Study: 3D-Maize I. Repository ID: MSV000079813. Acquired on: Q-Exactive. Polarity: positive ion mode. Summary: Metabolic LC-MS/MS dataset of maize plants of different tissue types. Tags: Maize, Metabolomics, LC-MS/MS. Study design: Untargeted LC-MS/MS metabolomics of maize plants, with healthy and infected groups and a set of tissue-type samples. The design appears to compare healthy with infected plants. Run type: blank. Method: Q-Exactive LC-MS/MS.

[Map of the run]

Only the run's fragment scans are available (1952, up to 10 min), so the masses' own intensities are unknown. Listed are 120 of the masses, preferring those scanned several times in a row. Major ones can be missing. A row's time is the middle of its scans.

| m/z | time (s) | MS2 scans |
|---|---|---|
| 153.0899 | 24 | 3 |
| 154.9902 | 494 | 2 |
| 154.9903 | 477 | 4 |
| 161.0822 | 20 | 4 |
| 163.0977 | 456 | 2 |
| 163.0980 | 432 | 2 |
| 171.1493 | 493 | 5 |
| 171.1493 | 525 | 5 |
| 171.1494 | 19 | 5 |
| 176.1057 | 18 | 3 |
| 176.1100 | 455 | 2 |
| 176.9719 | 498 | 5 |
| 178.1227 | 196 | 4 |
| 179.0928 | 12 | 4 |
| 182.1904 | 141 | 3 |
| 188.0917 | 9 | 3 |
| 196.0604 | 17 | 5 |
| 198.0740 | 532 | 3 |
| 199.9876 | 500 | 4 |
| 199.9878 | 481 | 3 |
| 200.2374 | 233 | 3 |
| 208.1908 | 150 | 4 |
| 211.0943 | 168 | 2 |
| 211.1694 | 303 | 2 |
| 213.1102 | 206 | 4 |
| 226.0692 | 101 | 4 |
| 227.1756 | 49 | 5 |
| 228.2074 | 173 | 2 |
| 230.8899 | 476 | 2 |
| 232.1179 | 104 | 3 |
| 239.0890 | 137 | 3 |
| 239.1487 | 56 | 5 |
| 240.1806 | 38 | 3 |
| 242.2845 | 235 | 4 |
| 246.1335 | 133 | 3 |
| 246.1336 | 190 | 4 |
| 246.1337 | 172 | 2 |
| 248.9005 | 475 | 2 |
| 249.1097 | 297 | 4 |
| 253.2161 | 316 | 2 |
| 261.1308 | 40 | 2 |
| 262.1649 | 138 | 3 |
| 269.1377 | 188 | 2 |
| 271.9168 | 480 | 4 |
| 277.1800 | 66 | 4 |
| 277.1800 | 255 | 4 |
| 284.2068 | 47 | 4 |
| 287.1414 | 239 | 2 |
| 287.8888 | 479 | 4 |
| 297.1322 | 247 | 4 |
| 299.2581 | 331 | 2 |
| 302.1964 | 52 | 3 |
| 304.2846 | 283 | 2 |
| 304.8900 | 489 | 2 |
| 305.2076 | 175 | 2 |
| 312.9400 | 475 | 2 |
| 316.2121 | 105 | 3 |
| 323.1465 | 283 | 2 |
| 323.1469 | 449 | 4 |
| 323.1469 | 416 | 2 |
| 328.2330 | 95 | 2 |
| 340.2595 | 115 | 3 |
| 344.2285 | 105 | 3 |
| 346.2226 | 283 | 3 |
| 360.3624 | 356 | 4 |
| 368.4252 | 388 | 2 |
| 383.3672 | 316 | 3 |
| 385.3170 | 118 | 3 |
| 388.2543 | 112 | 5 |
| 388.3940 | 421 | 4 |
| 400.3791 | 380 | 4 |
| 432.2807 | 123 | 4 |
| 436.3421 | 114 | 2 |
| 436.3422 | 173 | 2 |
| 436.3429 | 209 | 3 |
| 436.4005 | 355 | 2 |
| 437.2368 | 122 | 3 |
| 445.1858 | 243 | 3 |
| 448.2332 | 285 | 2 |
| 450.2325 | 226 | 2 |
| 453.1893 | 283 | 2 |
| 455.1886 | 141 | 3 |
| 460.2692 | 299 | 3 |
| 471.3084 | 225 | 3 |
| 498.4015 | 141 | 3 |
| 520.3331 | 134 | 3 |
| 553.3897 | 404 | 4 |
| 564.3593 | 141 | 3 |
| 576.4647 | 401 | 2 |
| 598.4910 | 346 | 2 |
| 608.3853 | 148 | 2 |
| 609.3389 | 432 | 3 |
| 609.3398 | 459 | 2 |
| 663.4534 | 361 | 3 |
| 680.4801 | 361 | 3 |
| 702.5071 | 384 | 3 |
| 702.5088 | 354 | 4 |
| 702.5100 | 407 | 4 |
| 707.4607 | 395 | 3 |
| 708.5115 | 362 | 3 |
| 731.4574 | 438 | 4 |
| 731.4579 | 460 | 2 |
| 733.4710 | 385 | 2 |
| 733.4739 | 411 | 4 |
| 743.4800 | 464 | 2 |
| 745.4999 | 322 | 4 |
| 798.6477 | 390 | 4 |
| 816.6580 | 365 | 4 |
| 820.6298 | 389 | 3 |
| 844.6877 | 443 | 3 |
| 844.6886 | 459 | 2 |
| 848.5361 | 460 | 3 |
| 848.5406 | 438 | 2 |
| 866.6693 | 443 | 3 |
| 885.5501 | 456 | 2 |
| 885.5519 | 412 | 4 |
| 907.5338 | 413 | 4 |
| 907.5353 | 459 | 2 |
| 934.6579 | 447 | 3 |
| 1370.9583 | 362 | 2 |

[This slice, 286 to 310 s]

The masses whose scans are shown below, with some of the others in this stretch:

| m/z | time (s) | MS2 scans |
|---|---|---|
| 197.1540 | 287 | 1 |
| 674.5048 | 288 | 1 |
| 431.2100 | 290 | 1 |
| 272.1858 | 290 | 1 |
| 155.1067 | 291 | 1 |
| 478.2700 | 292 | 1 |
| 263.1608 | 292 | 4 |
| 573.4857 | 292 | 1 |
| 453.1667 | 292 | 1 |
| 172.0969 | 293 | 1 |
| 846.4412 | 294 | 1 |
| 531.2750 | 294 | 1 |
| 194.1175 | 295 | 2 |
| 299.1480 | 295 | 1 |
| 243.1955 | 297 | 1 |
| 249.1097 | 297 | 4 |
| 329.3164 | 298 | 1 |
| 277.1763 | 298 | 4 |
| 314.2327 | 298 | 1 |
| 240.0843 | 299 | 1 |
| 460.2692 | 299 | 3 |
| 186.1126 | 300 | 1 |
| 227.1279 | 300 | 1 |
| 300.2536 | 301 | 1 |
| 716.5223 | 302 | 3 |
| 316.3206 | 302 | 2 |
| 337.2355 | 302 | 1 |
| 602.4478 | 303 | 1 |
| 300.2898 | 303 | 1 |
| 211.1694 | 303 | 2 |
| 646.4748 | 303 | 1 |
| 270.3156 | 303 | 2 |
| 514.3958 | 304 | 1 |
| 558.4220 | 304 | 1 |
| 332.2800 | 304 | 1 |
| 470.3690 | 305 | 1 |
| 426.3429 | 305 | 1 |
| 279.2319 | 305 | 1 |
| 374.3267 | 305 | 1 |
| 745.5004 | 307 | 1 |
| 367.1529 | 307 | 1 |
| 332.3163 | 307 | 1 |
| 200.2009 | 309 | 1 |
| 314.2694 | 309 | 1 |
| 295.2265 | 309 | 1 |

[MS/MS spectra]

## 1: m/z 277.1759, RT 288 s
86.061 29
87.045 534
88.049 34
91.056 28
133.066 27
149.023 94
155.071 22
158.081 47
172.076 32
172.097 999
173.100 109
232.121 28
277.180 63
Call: Ion formula probably C12H25N2O5+. Confidence 0.90.

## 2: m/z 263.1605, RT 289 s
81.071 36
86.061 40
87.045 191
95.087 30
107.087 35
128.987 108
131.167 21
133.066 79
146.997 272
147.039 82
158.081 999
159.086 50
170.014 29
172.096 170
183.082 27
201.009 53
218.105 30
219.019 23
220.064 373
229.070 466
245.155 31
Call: Ion formula probably C11H23N2O5+. This scan alone may not settle the call. Confidence 0.78.

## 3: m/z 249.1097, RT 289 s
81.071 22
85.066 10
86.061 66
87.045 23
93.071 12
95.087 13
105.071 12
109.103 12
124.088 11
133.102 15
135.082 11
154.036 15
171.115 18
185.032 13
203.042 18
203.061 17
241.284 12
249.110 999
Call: Ion formula probably C12H18NaO4+. This scan alone may not settle the call.

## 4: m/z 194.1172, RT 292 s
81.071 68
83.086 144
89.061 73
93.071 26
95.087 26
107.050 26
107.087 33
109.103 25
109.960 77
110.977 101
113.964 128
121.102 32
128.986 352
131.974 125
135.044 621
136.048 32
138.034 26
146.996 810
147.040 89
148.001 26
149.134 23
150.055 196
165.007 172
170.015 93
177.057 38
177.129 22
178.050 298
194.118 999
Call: Losses from the precursor: C3H9N to 135.044. Ion formula probably C11H16NO2+. Some main peaks are unassigned, so the spectrum may be mixed.

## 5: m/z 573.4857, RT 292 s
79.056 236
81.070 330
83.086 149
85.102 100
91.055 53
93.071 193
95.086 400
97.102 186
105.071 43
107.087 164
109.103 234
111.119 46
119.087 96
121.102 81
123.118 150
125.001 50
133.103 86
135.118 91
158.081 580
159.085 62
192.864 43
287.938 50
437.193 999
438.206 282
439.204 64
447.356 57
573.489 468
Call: Ion formula probably C37H65O4+.

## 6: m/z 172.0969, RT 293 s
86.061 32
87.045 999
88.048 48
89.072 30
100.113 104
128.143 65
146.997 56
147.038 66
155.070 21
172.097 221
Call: The ion is C8H14NO3+. Confidence 0.99.

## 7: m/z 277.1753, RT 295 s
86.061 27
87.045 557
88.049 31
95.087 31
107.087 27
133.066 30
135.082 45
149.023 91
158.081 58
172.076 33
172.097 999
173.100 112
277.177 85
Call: Ion formula probably C12H25N2O5+. Confidence 0.90.

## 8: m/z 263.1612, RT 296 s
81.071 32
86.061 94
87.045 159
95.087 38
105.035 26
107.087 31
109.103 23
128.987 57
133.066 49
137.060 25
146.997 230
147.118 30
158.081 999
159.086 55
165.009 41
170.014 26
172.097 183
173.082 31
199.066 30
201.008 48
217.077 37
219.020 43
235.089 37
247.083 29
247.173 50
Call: Ion formula probably C11H23N2O5+. This scan alone may not settle the call. Confidence 0.68.

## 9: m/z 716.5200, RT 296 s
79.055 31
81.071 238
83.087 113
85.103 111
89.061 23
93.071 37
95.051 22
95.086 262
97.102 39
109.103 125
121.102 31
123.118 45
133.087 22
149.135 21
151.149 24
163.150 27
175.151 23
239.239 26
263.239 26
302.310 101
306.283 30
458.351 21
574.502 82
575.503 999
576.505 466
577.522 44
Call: Fragments are those of a phosphatidylethanolamine. Mass fits PE 34:2, C39H74NO8P, as [M+H]+.

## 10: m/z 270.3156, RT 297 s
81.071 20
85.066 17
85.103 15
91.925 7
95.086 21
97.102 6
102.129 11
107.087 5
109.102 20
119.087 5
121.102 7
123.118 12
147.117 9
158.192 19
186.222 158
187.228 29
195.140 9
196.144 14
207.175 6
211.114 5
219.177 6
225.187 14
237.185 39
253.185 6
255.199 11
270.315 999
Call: The ion is C18H40N+.

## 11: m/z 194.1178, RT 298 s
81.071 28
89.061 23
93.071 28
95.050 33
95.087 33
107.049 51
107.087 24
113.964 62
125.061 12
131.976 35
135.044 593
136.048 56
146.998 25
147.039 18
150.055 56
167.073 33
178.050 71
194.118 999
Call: Losses from the precursor: C3H9N to 135.044. Ion formula probably C11H16NO2+. Confidence 0.79.

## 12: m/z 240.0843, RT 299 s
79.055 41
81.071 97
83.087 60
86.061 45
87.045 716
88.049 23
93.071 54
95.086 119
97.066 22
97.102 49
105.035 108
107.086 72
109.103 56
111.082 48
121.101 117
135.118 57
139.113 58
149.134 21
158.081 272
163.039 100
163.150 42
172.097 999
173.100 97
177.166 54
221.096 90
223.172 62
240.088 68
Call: Ion C9H15NNaO5+, likely [M+Na]+ of C9H15NO5; structure open. Another ion of the same compound would help confirm this. Confidence 0.92.

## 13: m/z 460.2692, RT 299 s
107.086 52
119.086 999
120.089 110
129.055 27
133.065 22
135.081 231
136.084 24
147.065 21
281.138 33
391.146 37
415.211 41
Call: Ion C26H38NO6+, likely [M+NH4]+ of C26H34O6; structure open. This scan alone may not settle the call. Confidence 0.74.

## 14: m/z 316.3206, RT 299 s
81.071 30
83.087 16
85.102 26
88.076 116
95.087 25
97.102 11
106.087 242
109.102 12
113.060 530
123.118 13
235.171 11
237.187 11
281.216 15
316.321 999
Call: The ion is C19H42NO2+.

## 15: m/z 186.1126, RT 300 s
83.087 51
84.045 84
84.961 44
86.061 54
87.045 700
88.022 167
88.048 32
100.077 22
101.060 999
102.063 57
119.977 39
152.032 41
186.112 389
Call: The ion is C9H16NO3+. Confidence 0.99.

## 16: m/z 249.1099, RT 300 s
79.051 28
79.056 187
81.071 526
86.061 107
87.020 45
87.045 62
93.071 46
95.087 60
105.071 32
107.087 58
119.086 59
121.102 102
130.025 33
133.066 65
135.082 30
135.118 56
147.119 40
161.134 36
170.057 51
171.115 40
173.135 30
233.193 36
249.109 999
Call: Ion formula probably C12H18NaO4+. Confidence 0.51.

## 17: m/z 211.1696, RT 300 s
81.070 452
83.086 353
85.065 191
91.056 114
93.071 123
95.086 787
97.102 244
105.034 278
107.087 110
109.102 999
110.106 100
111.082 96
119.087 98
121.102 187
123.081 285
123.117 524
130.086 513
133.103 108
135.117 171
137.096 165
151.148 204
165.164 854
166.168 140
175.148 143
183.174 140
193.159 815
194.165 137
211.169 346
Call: The ion is C13H23O2+. Confidence 1.00.

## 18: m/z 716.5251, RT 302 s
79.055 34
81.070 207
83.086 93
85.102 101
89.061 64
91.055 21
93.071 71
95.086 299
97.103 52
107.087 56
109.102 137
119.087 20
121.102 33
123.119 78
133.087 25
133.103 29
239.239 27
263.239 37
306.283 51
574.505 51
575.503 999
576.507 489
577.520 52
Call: Fragments are those of a phosphatidylethanolamine. Mass fits PE 34:2, C39H74NO8P, as [M+H]+. Sum composition; the individual chains are not resolved.

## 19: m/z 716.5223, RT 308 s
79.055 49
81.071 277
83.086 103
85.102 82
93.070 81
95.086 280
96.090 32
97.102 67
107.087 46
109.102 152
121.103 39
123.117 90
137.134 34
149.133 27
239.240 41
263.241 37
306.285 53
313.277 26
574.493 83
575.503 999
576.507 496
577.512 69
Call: Lipid: PE 34:2 (C39H74NO8P, [M+H]+).

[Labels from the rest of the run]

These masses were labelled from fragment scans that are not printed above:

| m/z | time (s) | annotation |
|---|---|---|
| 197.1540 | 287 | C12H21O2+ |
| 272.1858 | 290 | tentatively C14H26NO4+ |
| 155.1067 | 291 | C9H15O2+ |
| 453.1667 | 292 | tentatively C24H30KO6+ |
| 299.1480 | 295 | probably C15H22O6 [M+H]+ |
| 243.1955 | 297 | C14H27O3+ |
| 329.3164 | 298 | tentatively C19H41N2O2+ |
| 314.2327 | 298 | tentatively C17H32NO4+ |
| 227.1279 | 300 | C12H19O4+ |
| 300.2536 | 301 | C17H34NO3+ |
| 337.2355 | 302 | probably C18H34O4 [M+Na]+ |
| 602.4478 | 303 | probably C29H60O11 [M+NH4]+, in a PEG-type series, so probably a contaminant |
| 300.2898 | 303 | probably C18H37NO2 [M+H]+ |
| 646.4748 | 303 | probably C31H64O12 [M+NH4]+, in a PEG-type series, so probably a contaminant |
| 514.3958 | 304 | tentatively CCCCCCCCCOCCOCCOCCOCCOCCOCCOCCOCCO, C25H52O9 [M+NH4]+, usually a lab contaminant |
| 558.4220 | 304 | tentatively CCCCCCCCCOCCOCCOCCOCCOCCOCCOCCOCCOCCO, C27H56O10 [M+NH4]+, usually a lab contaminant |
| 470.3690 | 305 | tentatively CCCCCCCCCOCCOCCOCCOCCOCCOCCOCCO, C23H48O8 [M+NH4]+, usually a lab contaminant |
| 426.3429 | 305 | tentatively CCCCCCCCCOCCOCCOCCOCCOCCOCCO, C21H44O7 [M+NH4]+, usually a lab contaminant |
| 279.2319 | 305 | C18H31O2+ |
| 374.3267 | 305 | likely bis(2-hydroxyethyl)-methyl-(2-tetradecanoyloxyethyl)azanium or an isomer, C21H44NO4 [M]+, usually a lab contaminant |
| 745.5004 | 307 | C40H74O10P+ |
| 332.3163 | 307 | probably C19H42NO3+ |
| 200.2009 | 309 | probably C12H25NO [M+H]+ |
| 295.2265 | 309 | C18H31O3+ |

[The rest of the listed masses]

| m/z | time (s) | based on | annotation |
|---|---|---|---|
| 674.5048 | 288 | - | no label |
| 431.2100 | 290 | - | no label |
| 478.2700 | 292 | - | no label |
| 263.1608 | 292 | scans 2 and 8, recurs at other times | tentatively C11H23N2O5+ (perhaps background, or a peak's tail) |
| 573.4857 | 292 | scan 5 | tentatively C37H65O4+ |
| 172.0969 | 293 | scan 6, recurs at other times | C8H14NO3+ (perhaps background, or a peak's tail) |
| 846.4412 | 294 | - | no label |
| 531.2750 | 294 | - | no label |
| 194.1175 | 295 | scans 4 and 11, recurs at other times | tentatively C11H16NO2+ (the spectrum may be mixed) (perhaps background, or a peak's tail) |
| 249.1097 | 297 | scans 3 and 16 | tentatively C12H18NaO4+ |
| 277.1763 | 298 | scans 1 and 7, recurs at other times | tentatively C12H25N2O5+ (perhaps background, or a peak's tail) |
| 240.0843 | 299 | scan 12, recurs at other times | probably C9H15NO5 [M+Na]+ (perhaps background, or a peak's tail) |
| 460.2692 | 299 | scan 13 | probably C26H34O6 [M+NH4]+ |
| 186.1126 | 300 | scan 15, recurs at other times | C9H16NO3+ (perhaps background, or a peak's tail) |
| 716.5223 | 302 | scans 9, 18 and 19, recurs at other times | PE 34:2, C39H74NO8P [M+H]+ (perhaps background, or a peak's tail) |
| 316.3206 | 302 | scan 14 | probably C19H42NO2+ |
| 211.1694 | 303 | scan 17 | C13H23O2+ |
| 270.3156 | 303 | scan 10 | probably C18H40N+ |
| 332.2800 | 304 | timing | probably [M+NH4]+ of the molecule that gives 337.2355 (C18H34O4) |
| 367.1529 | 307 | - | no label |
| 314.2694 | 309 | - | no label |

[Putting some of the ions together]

- At 302 s, 2 masses probably come from one molecule, C18H34O4: 337.2355 [M+Na]+ and 332.2800 [M+NH4]+.